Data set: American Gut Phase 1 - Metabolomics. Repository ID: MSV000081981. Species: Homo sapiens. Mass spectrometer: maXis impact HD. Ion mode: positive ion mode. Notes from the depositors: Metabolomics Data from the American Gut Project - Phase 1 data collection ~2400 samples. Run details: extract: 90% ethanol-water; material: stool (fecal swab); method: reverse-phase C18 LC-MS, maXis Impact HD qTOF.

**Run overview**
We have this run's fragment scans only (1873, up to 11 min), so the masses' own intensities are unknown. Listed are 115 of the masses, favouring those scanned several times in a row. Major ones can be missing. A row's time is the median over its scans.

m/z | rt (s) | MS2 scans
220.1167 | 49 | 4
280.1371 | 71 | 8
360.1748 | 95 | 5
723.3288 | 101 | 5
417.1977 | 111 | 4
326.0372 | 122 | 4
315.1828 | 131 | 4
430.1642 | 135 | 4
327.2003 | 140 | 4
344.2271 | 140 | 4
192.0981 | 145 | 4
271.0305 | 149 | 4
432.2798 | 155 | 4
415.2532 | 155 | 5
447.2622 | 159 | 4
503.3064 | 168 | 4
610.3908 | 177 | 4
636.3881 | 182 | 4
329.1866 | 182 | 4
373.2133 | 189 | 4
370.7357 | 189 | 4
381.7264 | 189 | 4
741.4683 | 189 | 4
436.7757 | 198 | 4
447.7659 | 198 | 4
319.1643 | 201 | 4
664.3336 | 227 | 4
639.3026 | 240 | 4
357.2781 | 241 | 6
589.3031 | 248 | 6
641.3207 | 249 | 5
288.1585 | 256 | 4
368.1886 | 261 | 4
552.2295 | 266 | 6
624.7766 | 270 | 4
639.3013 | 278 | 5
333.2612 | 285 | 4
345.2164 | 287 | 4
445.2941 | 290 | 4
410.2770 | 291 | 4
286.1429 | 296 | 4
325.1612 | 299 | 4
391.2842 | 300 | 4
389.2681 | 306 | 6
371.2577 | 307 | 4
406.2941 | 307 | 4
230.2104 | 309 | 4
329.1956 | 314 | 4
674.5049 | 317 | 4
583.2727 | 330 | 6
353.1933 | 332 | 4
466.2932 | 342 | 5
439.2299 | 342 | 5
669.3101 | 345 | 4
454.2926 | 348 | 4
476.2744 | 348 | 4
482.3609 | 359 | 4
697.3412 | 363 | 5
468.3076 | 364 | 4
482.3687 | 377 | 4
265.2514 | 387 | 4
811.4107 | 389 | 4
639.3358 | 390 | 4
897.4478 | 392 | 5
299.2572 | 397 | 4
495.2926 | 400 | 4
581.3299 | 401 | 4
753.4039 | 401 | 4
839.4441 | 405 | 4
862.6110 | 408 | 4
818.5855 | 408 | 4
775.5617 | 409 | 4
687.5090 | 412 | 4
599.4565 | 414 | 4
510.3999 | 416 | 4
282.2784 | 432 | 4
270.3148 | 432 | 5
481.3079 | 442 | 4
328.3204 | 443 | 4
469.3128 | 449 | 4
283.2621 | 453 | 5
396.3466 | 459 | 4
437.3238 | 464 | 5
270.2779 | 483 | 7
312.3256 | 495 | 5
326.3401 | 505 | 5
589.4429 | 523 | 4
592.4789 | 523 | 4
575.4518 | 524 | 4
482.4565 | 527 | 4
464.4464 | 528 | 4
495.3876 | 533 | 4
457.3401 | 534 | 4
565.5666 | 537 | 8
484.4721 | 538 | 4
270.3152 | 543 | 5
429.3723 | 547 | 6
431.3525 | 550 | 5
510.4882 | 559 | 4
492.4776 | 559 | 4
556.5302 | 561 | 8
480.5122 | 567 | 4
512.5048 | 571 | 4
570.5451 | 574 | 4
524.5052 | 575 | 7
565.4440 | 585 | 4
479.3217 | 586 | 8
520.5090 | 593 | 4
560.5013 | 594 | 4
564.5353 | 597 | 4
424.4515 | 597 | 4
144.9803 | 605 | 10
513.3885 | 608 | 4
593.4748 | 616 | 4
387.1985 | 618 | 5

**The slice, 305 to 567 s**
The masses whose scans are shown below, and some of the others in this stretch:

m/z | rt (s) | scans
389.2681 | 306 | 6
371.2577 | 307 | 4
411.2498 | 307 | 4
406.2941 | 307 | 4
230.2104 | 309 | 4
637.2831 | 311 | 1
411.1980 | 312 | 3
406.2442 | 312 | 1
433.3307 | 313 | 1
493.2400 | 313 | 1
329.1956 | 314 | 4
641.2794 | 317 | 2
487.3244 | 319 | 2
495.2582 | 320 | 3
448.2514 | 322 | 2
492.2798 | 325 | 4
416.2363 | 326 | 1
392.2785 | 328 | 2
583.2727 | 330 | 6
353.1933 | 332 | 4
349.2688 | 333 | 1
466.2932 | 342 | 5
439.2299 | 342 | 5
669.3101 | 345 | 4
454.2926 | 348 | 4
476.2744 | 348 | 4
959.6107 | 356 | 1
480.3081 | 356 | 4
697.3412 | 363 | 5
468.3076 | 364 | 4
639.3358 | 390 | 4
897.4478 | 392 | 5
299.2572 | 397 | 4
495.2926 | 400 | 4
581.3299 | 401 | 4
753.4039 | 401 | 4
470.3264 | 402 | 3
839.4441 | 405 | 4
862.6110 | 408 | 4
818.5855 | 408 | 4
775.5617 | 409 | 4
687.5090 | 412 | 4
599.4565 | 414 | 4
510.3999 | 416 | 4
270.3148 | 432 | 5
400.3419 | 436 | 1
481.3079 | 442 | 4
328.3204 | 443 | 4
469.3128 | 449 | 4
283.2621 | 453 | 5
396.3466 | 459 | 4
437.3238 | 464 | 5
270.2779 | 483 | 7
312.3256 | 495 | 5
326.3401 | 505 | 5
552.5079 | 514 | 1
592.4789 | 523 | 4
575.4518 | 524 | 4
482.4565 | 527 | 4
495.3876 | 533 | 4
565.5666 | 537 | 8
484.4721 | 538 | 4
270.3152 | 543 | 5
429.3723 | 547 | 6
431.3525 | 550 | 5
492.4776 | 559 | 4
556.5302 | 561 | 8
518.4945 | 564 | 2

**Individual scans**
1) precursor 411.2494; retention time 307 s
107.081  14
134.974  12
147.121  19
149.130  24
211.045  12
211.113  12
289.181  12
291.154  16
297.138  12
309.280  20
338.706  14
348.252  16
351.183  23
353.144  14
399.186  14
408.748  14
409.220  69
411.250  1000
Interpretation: Best ion formula, uncertain: C24H36NaO4+. This scan alone may not settle the call.

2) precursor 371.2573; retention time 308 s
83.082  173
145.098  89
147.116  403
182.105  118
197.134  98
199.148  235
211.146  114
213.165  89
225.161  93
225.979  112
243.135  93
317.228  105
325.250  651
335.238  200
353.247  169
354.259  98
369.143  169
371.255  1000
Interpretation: Ion formula C24H35O3+; adduct and structure open.

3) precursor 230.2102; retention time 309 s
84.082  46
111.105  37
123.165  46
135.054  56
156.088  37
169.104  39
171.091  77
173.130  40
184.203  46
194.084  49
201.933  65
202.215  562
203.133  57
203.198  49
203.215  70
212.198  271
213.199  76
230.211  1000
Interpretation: Best ion formula, uncertain: C13H28NO2+. Estimated probability 0.79.
Peak assignments: 184.203: C12H26N+ (CH2O2 lost) | 202.215: C12H28NO+ (CO lost) | 203.198: C12H27O2+ (HCN lost) | 212.198: C13H26NO+ (H2O lost) | 230.211: precursor

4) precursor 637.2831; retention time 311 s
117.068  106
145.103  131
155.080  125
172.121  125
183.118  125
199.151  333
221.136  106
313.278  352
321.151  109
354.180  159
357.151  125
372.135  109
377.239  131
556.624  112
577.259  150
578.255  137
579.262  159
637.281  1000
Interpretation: Best ion formula, uncertain: C30H46NaO13+. This scan alone may not settle the call.

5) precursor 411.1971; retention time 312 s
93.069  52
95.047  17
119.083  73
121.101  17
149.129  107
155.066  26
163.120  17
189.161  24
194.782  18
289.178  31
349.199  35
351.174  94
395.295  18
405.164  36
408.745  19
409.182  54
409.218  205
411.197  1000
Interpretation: Likely formula C19H32O8 ([M+Na]+, ion C19H32NaO8+). This scan alone may not settle the call. Estimated probability 0.84.
Peak assignments: 93.069: C7H9+ | 95.047: C6H7O+ | 121.101: C9H13+ | 155.066: C6H12NaO3+ | 289.178: C18H25O3+ | 351.174: C17H28NaO6+ (C2H4O2 lost) | 411.197: precursor

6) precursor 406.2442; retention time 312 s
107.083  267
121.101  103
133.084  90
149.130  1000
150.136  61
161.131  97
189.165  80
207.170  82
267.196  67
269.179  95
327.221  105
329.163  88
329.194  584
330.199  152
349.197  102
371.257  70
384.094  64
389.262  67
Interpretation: Appears at about the same time as scan 5, and together they fit one molecule, C19H32O8, as [M+Na]+ there and [M+NH4]+ here. The ion is then C19H36NO8+.
Peak assignments: 121.101: C9H13+ | 133.084: C6H13O3+ | 149.130: C11H17+ | 161.131: C12H17+ | 329.194: C17H29O6+ (C2H7NO2 lost)

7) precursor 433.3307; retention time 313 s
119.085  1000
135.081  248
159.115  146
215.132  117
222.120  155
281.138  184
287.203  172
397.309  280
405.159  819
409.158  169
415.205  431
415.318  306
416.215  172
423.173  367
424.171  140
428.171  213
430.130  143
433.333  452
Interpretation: Ion formula C27H45O4+; adduct and structure open. Some main peaks are unassigned, so the spectrum may be mixed.

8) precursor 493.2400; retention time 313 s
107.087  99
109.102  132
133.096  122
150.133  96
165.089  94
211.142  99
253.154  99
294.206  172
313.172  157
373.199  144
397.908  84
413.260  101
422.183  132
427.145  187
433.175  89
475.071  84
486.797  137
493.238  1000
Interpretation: Best ion formula, uncertain: C24H38NaO9+. This scan alone may not settle the call.

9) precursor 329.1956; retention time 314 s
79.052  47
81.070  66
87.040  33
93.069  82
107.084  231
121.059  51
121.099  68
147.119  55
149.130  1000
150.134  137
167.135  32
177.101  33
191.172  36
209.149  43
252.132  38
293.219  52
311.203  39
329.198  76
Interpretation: Ion formula C17H29O6+; adduct and structure open. This scan alone may not settle the call. Some main peaks are unassigned, so the spectrum may be mixed.

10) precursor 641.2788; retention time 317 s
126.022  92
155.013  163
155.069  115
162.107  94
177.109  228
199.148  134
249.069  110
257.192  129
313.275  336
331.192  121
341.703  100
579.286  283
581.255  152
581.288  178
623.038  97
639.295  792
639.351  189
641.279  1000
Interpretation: Precursor loses C2H4O2 to 581.255. No formula scored well. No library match.

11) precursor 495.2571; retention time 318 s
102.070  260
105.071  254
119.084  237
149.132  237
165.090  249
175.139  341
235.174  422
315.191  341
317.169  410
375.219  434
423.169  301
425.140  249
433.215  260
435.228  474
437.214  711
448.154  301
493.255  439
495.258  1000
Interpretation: Precursor loses C6H12O6 to 315.191. Low-mass fragments fit 149.132 C11H17+. No formula scored well. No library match.

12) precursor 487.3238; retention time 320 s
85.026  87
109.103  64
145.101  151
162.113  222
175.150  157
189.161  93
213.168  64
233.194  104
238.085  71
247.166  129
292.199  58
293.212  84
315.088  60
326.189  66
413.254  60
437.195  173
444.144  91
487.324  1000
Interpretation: Low-mass fragments fit 145.101 C11H13+. No formula scored well. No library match.

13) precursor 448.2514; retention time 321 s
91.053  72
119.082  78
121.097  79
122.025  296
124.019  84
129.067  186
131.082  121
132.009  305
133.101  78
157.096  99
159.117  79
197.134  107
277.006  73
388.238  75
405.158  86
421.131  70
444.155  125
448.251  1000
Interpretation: Best ion formula, uncertain: C25H38NO4S+.

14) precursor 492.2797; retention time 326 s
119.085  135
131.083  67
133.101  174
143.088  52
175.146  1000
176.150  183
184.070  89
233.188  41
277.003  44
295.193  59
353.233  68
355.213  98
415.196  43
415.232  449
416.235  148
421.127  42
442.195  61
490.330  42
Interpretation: Likely formula C23H38O10 ([M+NH4]+, ion C23H42NO10+). Estimated probability 0.83. Class: Carboxylic acids and derivatives.
Peak assignments: 119.085: C9H11+ | 131.083: C10H11+ | 133.101: C10H13+ | 175.146: C13H19+ | 233.188: C16H25O+ | 415.196: C20H31O9+ | 415.232: C21H35O8+ (C2H7NO2 lost)
Chance of each structure for C23H38O10 [M+NH4]+: (4,6,7,9-tetraacetyloxy-5-propyldecan-2-yl) acetate, CCCC(C(CC(C)OC(C)=O)OC(C)=O)C(OC(C)=O)C(CC(C)OC(C)=O)OC(C)=O, p=0.09 | CCCC(CC(CC(CC(CC(C)OC(C)=O)OC(C)=O)OC(C)=O)OC(C)=O)OC(C)=O (in silico), p=0.05 | other, p=0.86

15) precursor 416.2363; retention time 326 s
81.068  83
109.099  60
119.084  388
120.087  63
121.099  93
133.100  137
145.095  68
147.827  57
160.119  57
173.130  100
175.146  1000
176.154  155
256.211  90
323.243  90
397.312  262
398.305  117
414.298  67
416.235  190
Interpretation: Best ion formula, uncertain: C23H34N3O2S+. Estimated probability 0.55.
Peak assignments: 81.068: C6H9+ | 109.099: C8H13+ | 119.084: C9H11+ | 121.099: C9H13+ | 133.100: C10H13+ | 145.095: C6H13N2O2+ | 175.146: C13H19+ | 176.154: C13H20+• | 323.243: C22H31N2+ (CH3NO2S lost) | 416.235: precursor
Chance of each structure for C23H33N3O2S [M+H]+: Cc1cc(C(C)(C)C)cc(C)c1CN1CCN(c2ccc(S(N)(=O)=O)cc2)CC1, p=0.38 | other, p=0.62

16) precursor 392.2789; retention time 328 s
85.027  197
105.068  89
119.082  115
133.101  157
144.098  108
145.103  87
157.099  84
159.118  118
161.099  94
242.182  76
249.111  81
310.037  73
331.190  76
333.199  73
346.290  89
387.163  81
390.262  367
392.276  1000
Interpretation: Best ion formula, uncertain: C23H38NO4+.

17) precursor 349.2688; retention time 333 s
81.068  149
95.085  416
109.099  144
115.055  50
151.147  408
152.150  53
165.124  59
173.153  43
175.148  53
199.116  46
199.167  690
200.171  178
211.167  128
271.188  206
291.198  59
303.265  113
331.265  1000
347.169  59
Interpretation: Low-mass fragments fit 151.147 C11H19+, 95.085 C7H11+. No formula scored well. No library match.

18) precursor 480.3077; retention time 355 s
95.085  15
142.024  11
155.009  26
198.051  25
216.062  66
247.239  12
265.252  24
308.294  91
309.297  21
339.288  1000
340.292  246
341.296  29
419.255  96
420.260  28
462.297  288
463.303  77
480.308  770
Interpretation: lysophosphatidylethanolamine; LPE 18:1; C23H46NO7P; [M+H]+.
Peak assignments: 308.294: C20H38NO+ | 339.288: C21H39O3+ | 462.297: C23H45NO6P+ (H2O lost) | 480.308: precursor

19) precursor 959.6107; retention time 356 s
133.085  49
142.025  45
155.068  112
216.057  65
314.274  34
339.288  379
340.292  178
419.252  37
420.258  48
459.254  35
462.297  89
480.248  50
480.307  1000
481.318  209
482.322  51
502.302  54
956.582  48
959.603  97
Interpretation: Elutes with scan 18, and together they fit one molecule, C23H46NO7P, as [M+H]+ there and [2M+H]+ here. A weak lead: LPE 18:1, C23H46NO7P, [2M+H]+. Another ion of the same compound would help confirm this. Estimated probability 0.64.
Peak assignments: 133.085: C6H13O3+ | 142.025: C2H9NO4P+ | 155.068: C8H11O3+ | 959.603: precursor

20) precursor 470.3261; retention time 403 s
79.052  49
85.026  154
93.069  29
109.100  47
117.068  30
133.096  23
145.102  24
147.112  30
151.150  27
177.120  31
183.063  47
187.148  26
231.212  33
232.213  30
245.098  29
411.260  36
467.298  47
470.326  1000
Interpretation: Low-mass fragments fit 93.069 C7H9+. No formula scored well. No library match.

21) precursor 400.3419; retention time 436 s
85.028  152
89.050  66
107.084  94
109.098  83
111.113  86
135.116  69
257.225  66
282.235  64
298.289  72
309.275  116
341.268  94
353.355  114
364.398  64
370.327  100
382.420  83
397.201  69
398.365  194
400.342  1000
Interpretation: Precursor loses CH2O to 370.327, C3H9N to 341.268, C3H9NO2 to 309.275. Low-mass fragments fit 135.116 C10H15+, 85.028 C4H5O2+. No formula scored well. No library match.

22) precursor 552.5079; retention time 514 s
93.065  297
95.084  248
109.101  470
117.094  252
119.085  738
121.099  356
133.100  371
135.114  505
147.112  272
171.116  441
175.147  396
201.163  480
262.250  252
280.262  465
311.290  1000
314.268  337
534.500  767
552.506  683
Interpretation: Low-mass fragments fit 171.116 C13H15+, 133.100 C10H13+, 119.085 C9H11+, 109.101 C8H13+, 95.084 C7H11+. No formula scored well. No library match.

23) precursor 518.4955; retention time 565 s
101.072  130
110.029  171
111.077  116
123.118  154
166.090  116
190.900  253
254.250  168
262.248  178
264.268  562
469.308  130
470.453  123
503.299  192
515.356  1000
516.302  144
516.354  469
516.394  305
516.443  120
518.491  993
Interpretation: Best ion formula, uncertain: C34H64NO2+. This scan alone may not settle the call. Some main peaks are unassigned, so the spectrum may be mixed.

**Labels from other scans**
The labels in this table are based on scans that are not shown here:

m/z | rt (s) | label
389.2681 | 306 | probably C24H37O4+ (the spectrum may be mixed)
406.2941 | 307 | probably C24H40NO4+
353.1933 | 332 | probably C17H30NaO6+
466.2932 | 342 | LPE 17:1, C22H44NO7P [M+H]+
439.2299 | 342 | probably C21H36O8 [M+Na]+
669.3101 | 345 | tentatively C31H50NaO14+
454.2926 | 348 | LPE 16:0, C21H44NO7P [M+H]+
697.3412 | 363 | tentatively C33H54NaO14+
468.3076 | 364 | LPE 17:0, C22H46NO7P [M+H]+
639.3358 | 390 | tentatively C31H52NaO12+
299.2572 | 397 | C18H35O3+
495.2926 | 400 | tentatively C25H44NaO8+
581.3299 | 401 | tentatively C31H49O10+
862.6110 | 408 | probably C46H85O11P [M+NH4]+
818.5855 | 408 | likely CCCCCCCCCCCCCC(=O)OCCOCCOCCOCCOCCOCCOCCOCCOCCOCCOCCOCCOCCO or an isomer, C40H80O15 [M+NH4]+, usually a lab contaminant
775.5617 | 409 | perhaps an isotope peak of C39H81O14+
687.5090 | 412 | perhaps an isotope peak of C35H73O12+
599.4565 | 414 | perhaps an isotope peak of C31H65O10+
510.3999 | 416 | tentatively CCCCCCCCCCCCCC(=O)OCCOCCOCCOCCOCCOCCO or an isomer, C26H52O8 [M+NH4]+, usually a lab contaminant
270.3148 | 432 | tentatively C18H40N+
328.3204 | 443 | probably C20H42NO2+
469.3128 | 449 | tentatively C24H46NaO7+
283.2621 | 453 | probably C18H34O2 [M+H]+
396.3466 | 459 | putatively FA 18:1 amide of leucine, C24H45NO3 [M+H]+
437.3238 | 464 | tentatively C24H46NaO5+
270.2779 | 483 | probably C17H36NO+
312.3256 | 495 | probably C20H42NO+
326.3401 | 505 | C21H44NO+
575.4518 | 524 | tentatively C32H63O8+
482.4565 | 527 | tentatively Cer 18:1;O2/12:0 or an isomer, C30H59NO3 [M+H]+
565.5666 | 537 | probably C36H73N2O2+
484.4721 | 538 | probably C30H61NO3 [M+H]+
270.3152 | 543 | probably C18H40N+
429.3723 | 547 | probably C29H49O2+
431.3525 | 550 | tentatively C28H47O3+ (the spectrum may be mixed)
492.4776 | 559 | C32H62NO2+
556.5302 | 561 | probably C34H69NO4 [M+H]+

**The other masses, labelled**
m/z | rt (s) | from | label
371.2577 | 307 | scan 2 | probably C24H35O3+
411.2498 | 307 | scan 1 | tentatively C24H36NaO4+
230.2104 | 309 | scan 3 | tentatively C13H28NO2+
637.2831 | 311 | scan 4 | tentatively C30H46NaO13+
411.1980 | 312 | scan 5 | probably C19H32O8 [M+Na]+
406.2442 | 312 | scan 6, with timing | probably [M+NH4]+ of the molecule that gives 411.1980 (C19H32O8)
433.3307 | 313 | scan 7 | probably C27H45O4+ (the spectrum may be mixed)
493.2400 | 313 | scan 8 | tentatively C24H38NaO9+
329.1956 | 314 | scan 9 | probably C17H29O6+ (the spectrum may be mixed)
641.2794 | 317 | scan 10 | not assigned
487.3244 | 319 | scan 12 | not assigned
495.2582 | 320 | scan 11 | not assigned
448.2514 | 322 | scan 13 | tentatively C25H38NO4S+
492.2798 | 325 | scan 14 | probably C23H38O10 [M+NH4]+
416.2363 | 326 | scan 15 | tentatively C23H34N3O2S+
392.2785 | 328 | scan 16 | tentatively C23H38NO4+
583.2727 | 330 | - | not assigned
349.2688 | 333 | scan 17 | not assigned
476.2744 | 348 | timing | probably [M+Na]+ of the molecule that gives 454.2926 (LPE 16:0)
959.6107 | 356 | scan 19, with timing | probably [2M+H]+ of the molecule that gives 480.3081 (LPE 18:1)
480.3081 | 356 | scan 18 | LPE 18:1, C23H46NO7P [M+H]+
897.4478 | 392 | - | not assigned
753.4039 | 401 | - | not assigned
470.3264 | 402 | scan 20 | not assigned
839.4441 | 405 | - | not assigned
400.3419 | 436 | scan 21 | not assigned
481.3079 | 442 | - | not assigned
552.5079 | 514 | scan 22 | not assigned
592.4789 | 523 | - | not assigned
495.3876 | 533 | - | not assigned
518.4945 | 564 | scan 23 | tentatively C34H64NO2+ (the spectrum may be mixed)

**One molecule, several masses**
- At 312 s, 2 masses probably come from one molecule, C19H32O8: 411.1980 [M+Na]+ and 406.2442 [M+NH4]+.
- At 348 s, 2 masses probably come from one molecule, LPE 16:0 (C21H44NO7P): 454.2926 [M+H]+ and 476.2744 [M+Na]+.
- At 356 s, 2 masses probably come from one molecule, LPE 18:1 (C23H46NO7P): 480.3081 [M+H]+ and 959.6107 [2M+H]+.